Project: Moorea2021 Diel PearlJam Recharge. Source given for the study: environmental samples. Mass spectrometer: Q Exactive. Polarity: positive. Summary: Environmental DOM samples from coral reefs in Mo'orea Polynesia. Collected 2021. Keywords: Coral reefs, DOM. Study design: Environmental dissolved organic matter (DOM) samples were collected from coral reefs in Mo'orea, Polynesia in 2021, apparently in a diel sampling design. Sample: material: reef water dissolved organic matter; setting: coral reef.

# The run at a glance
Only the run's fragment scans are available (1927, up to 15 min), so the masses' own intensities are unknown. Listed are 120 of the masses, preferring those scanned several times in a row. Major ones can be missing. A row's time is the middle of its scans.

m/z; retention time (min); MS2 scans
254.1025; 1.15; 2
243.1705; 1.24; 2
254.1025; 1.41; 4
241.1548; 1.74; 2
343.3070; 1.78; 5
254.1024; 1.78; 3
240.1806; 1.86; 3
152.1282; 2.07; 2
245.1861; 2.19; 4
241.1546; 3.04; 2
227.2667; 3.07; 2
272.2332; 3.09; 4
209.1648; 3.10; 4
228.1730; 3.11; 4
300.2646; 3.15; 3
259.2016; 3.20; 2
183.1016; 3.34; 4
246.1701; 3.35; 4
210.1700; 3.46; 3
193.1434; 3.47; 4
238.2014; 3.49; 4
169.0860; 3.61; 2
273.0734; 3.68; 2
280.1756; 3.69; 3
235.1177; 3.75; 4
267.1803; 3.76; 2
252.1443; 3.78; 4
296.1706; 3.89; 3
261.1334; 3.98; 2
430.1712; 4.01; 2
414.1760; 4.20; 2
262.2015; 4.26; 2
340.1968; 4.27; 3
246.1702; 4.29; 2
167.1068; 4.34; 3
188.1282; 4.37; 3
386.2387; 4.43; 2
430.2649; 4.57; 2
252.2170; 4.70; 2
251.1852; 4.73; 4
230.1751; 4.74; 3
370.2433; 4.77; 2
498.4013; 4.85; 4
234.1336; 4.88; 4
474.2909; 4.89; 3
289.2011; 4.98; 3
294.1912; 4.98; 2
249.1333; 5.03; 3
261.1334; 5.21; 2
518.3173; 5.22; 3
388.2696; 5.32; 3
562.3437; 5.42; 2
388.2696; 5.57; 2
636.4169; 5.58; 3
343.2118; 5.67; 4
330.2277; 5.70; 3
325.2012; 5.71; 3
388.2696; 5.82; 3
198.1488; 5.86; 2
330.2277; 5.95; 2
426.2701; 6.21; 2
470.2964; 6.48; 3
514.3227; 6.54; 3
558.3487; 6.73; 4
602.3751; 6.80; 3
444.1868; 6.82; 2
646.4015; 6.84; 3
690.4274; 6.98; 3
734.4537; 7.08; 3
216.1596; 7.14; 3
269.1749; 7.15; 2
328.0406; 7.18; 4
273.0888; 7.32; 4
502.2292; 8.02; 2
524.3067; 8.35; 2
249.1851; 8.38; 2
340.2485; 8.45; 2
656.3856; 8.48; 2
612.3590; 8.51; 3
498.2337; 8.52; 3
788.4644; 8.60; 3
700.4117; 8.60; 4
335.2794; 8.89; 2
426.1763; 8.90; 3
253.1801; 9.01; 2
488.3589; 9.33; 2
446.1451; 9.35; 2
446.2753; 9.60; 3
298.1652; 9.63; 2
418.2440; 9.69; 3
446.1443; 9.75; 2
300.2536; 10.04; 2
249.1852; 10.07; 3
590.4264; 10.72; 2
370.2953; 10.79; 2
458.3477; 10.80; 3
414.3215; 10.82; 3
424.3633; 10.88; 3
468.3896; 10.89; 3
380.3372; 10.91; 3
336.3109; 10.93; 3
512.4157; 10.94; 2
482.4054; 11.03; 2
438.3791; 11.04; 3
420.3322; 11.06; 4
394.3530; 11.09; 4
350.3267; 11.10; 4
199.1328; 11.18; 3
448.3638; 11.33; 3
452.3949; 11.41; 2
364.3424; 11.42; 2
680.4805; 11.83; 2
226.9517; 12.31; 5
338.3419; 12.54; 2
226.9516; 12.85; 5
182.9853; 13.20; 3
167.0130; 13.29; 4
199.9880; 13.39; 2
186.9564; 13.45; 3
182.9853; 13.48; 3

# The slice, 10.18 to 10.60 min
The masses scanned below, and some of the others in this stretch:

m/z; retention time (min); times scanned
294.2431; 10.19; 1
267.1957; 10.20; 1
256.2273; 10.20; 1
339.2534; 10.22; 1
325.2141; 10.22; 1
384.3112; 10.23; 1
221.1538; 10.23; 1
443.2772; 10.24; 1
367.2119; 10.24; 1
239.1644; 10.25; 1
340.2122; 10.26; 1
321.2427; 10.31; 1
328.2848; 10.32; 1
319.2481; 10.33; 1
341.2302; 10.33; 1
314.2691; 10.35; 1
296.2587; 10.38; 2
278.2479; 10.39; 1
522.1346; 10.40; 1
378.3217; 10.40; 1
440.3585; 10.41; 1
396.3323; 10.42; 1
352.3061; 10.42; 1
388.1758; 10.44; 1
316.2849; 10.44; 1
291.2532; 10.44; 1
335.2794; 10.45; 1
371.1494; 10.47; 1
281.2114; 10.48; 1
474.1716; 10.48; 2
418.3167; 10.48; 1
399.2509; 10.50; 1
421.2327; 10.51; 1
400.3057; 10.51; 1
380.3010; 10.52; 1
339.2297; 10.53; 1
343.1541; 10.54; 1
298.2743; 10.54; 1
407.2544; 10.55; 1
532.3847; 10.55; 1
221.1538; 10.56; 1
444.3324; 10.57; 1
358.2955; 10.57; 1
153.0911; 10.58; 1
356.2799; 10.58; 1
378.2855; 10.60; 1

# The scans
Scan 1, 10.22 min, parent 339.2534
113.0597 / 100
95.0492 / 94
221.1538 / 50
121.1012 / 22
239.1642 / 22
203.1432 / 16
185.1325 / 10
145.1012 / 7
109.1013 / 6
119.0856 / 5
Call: C20H35O4+; most likely C20H34O4 as [M+H]+. No structure assigned.
Annotated peaks: 95.0492 C6H7O+; 109.1013 C8H13+; 113.0597 C6H9O2+; 119.0856 C9H11+; 121.1012 C9H13+; 145.1012 C11H13+; 185.1325 C14H17+; 221.1538 C14H21O2+; 239.1642 C14H23O3+

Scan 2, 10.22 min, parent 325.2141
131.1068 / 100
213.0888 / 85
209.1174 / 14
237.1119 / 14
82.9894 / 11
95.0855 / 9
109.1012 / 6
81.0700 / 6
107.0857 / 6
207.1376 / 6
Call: Tentative composition C15H34O5P+. This scan alone may not settle the call.
Annotated peaks: 81.0700 C6H9+; 82.9894 H4O3P+; 95.0855 C7H11+; 107.0857 C8H11+; 109.1012 C8H13+; 131.1068 C7H15O2+; 207.1376 C13H19O2+; 213.0888 C7H18O5P+

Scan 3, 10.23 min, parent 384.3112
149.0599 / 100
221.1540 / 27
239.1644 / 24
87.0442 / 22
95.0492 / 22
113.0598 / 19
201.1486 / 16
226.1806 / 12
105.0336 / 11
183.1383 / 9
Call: Tentative composition C22H42NO4+. The call may need more than this one scan.
Annotated peaks: 87.0442 C4H7O2+; 95.0492 C6H7O+; 105.0336 C7H5O+; 113.0598 C6H9O2+; 149.0599 C9H9O2+; 183.1383 C11H19O2+; 201.1486 C11H21O3+; 226.1806 C13H24NO2+; 239.1644 C14H23O3+

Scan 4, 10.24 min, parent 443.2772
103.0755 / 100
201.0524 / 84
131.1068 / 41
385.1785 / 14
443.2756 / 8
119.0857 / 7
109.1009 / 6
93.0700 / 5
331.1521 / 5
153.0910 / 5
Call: Tentative composition C20H44O8P+.
Annotated peaks: 93.0700 C7H9+; 103.0755 C5H11O2+; 109.1009 C8H13+; 119.0857 C9H11+; 131.1068 C7H15O2+; 153.0910 C9H13O2+; 201.0524 C5H14O6P+; 331.1521 C12H28O8P+; 443.2756 precursor

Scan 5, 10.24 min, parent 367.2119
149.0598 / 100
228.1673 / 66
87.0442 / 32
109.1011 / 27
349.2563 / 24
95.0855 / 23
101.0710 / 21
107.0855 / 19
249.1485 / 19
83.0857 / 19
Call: Tentative composition C20H31O6+.
Ranked candidates for C20H30O6 [M+H]+: CC1CCC2(C)C(CC(O)C(O)C23CO3)C1(C)CCC1=CC(O)OC1=O: 6%; CC1(CO)C(O)CCC2(C)C(CC=C3C(=O)OCC3O)C3(CCC12)CO3: 4%; not listed: 90%
Annotated peaks: 83.0857 C6H11+; 87.0442 C4H7O2+; 95.0855 C7H11+; 107.0855 C8H11+; 109.1011 C8H13+; 149.0598 C9H9O2+; 249.1485 C15H21O3+

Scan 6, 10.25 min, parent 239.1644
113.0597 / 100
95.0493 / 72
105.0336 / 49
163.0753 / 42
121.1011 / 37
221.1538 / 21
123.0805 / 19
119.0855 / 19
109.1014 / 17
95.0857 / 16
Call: Composition C14H23O3+; not identified further.
Annotated peaks: 95.0493 C6H7O+; 95.0857 C7H11+; 105.0336 C7H5O+; 109.1014 C8H13+; 113.0597 C6H9O2+; 119.0855 C9H11+; 121.1011 C9H13+; 123.0805 C8H11O+; 221.1538 C14H21O2+

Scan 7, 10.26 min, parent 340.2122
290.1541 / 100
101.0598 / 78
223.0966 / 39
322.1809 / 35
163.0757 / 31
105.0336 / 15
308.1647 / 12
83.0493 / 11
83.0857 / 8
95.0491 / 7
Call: C18H30NO5+; most likely C18H26O5 as [M+NH4]+. No structure assigned.
Annotated peaks: 83.0493 C5H7O+; 83.0857 C6H11+; 95.0491 C6H7O+; 101.0598 C5H9O2+; 105.0336 C7H5O+; 163.0757 C10H11O2+; 223.0966 C12H15O4+

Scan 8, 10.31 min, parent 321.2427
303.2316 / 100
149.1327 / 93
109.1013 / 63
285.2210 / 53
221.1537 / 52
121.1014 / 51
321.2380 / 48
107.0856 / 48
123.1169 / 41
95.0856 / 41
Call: C20H33O3+; most likely C20H32O3 as [M+H]+. No structure assigned. Likely class: Prenol lipids.
Annotated peaks: 95.0856 C7H11+; 107.0856 C8H11+; 109.1013 C8H13+; 121.1014 C9H13+; 123.1169 C9H15+; 149.1327 C11H17+; 221.1537 C14H21O2+; 285.2210 C20H29O+; 303.2316 C20H31O2+

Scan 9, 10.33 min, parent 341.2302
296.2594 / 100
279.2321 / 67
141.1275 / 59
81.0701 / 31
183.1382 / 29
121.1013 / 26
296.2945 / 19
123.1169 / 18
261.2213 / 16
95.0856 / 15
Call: Small ions: 141.1275 C9H17O+, 123.1169 C9H15+, 121.1013 C9H13+, 95.0856 C7H11+, 81.0701 C6H9+.

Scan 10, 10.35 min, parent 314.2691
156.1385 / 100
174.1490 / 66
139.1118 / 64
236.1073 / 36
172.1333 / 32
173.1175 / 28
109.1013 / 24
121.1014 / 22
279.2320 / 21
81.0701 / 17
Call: Composition C18H36NO3+; not identified further.
Annotated peaks: 81.0701 C6H9+; 109.1013 C8H13+; 121.1014 C9H13+; 139.1118 C9H15O+; 156.1385 C9H18NO+; 172.1333 C9H18NO2+; 173.1175 C9H17O3+; 174.1490 C9H20NO2+; 279.2320 C18H31O2+

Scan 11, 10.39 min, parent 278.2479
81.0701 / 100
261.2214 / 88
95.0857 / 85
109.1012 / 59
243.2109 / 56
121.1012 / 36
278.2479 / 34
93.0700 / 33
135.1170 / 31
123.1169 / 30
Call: Composition C18H32NO+; not identified further.
Annotated peaks: 81.0701 C6H9+; 93.0700 C7H9+; 95.0857 C7H11+; 109.1012 C8H13+; 121.1012 C9H13+; 123.1169 C9H15+; 135.1170 C10H15+; 243.2109 C18H27+; 261.2214 C18H29O+; 278.2479 precursor

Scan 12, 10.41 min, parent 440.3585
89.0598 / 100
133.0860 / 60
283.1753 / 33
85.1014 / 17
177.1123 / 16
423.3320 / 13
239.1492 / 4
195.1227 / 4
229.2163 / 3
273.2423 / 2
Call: C22H50NO7+; most likely C22H46O7 as [M+NH4]+. No structure assigned. Likely class: Organooxygen compounds.
Ranked candidates for C22H46O7 [M+NH4]+: CCCCCCCCCCOCCOCCOCCOCCOCCOCCO: 45%; CC(C)CCCCCCCOCCOCCOCCOCCOCCOCCO: 6%; not listed: 49%
Annotated peaks: 85.1014 C6H13+; 89.0598 C4H9O2+; 133.0860 C6H13O3+; 177.1123 C8H17O4+; 283.1753 C12H27O7+; 423.3320 C22H47O7+

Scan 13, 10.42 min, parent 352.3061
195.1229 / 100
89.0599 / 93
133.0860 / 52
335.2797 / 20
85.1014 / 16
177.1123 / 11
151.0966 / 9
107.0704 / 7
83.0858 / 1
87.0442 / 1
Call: C18H42NO5+; most likely C18H38O5 as [M+NH4]+. No structure assigned. Likely class: Organooxygen compounds.
Ranked candidates for C18H38O5 [M+NH4]+: 2-[2-[2-(2-decoxyethoxy)ethoxy]ethoxy]ethanol, CCCCCCCCCCOCCOCCOCCOCCO: 37%; 2-[2-[2-[2-(8-methylnonoxy)ethoxy]ethoxy]ethoxy]ethanol, CC(C)CCCCCCCOCCOCCOCCOCCO: 5%; not listed: 58%
Annotated peaks: 85.1014 C6H13+; 107.0704 C4H11O3+; 151.0966 C6H15O4+; 195.1229 C8H19O5+; 335.2797 C18H39O5+

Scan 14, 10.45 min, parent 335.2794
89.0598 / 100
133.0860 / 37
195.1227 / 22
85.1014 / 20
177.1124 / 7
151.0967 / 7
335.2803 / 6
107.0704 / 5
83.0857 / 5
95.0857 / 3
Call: Appears at about the same time as scan 13, and together they fit one molecule, C18H38O5, as [M+NH4]+ there and [M+H]+ here. So this ion is probably C18H39O5+.
Annotated peaks: 83.0857 C6H11+; 85.1014 C6H13+; 107.0704 C4H11O3+; 151.0967 C6H15O4+; 195.1227 C8H19O5+; 335.2803 precursor

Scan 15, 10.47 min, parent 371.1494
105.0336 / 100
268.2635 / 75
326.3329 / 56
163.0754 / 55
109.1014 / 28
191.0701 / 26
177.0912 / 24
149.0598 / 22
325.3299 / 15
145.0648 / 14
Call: Tentative composition C21H23O6+.
Annotated peaks: 105.0336 C7H5O+; 109.1014 C8H13+; 145.0648 C10H9O+; 149.0598 C9H9O2+; 163.0754 C10H11O2+; 177.0912 C11H13O2+; 191.0701 C11H11O3+

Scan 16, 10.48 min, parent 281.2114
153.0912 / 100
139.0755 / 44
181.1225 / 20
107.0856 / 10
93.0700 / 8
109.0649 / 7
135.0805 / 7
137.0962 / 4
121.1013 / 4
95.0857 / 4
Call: Composition C17H29O3+; not identified further.
Annotated peaks: 93.0700 C7H9+; 107.0856 C8H11+; 109.0649 C7H9O+; 135.0805 C9H11O+; 139.0755 C8H11O2+; 153.0912 C9H13O2+; 181.1225 C11H17O2+

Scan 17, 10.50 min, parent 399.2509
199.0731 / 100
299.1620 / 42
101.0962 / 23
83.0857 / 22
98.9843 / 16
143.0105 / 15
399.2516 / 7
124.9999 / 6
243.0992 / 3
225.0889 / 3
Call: [M+H]+ of Tri(butoxyethyl)phosphate (C18H39O7P); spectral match. CCCCOCCOP(=O)(OCCOCCCC)OCCOCCCC. Belongs to Organic acids and derivatives > Organic phosphoric acids and derivatives.
Annotated peaks: 83.0857 C6H11+; 98.9843 H4O4P+; 101.0962 C6H13O+ (*CCOCCCC); 124.9999 C2H6O4P+; 143.0105 C2H8O5P+; 199.0731 C6H16O5P+; 225.0889 C8H18O5P+; 243.0992 C8H20O6P+; 299.1620 C12H28O6P+ (*OP(=O)(OCCOCCCC)OCCOCCCC); 399.2516 precursor

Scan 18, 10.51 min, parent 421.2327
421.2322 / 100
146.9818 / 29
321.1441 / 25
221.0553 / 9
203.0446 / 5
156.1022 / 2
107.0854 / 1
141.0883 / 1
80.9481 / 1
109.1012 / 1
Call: Appears at about the same time as scan 17, and together they fit one molecule, C18H39O7P, as [M+H]+ there and [M+Na]+ here. The ion is then C18H39NaO7P+.
Ranked candidates for C18H39O7P [M+Na]+: Tri(butoxyethyl)phosphate, CCCCOCCOP(=O)(OCCOCCCC)OCCOCCCC: 17%; not listed: 83%
Annotated peaks: 107.0854 C8H11+; 109.1012 C8H13+; 141.0883 C6H14NaO2+; 146.9818 C2H5NaO4P+; 203.0446 C6H13NaO4P+; 221.0553 C6H15NaO5P+; 321.1441 C12H27NaO6P+; 421.2322 precursor

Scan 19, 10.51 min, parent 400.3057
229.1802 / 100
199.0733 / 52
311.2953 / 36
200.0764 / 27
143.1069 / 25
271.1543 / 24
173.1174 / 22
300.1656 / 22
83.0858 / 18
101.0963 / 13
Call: C22H42NO5+; most likely C22H38O5 as [M+NH4]+. No structure assigned.
Ranked candidates for C22H38O5 [M+NH4]+: Triton X-45(n=4), CC(C)(C)CC(C)(C)c1ccc(OCCOCCOCCOCCO)cc1: 11%; not listed: 89%
Annotated peaks: 83.0858 C6H11+; 101.0963 C6H13O+; 143.1069 C8H15O2+; 173.1174 C9H17O3+; 229.1802 C13H25O3+; 271.1543 C14H23O5+; 311.2953 C20H39O2+

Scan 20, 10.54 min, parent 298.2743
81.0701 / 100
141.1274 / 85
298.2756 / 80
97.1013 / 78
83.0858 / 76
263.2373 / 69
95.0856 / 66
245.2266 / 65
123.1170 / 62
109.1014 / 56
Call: Composition C18H36NO2+; not identified further. Likely class: Fatty Acyls.
Annotated peaks: 81.0701 C6H9+; 83.0858 C6H11+; 95.0856 C7H11+; 97.1013 C7H13+; 109.1014 C8H13+; 123.1170 C9H15+; 141.1274 C9H17O+; 245.2266 C18H29+; 263.2373 C18H31O+; 298.2756 precursor

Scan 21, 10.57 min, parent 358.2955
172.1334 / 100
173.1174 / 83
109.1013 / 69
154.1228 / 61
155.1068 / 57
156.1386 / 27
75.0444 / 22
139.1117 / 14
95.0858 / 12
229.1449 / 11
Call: Composition C20H40NO4+; not identified further.
Annotated peaks: 75.0444 C3H7O2+; 95.0858 C7H11+; 109.1013 C8H13+; 139.1117 C9H15O+; 154.1228 C9H16NO+; 155.1068 C9H15O2+; 156.1386 C9H18NO+; 172.1334 C9H18NO2+; 173.1174 C9H17O3+

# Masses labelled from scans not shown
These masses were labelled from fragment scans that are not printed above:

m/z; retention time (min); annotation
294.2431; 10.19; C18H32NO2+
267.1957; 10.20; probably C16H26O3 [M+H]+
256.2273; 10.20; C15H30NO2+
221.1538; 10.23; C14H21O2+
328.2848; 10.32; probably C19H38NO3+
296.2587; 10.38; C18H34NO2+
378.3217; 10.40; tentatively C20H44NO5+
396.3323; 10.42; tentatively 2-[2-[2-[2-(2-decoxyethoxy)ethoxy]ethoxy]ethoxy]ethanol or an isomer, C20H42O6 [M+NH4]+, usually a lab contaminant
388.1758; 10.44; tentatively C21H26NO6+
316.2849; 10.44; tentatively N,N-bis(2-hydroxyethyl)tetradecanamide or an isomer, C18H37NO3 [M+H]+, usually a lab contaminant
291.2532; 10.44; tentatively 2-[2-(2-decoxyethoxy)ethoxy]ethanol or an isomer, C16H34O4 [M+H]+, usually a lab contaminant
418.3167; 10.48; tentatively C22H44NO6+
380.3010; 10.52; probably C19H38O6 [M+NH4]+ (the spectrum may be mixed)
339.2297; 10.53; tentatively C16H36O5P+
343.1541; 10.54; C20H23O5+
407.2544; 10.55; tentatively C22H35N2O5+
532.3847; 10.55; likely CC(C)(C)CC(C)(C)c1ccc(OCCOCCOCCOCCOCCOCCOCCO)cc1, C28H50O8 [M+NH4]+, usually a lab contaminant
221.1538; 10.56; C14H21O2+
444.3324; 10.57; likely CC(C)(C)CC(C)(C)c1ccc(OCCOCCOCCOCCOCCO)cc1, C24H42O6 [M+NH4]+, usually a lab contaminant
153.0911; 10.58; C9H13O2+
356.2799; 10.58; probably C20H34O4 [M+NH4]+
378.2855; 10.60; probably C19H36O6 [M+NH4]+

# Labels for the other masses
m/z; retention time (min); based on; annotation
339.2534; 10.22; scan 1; probably C20H34O4 [M+H]+
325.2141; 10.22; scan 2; tentatively C15H34O5P+
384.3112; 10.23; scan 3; tentatively C22H42NO4+
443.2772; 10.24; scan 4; tentatively C20H44O8P+
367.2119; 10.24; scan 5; tentatively C20H31O6+
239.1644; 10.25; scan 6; C14H23O3+
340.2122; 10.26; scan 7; probably C18H26O5 [M+NH4]+
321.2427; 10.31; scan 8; probably C20H32O3 [M+H]+
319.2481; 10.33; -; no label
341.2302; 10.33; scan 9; no label
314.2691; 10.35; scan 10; C18H36NO3+
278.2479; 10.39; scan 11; C18H32NO+
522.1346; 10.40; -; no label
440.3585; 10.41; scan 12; probably C22H46O7 [M+NH4]+, in a PEG-type series, so probably a contaminant
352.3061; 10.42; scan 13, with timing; probably [M+NH4]+ of the molecule that gives 335.2794 (C18H38O5)
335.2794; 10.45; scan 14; probably C18H38O5 [M+H]+
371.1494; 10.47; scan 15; tentatively C21H23O6+
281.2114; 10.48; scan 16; C17H29O3+
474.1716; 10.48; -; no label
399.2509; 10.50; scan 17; putatively Tri(butoxyethyl)phosphate, C18H39O7P [M+H]+, usually a lab contaminant
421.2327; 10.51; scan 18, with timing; probably [M+Na]+ of the molecule that gives 399.2509 (putatively Tri(butoxyethyl)phosphate), usually a lab contaminant
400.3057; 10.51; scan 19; probably C22H38O5 [M+NH4]+
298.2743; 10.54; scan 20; C18H36NO2+
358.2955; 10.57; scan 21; C20H40NO4+

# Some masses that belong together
- At 10.45 min, 2 masses probably come from one molecule, C18H38O5: 335.2794 [M+H]+ and 352.3061 [M+NH4]+.
- At 10.50 min, 2 masses probably come from one molecule, putatively Tri(butoxyethyl)phosphate (C18H39O7P), usually a lab contaminant: 399.2509 [M+H]+ and 421.2327 [M+Na]+.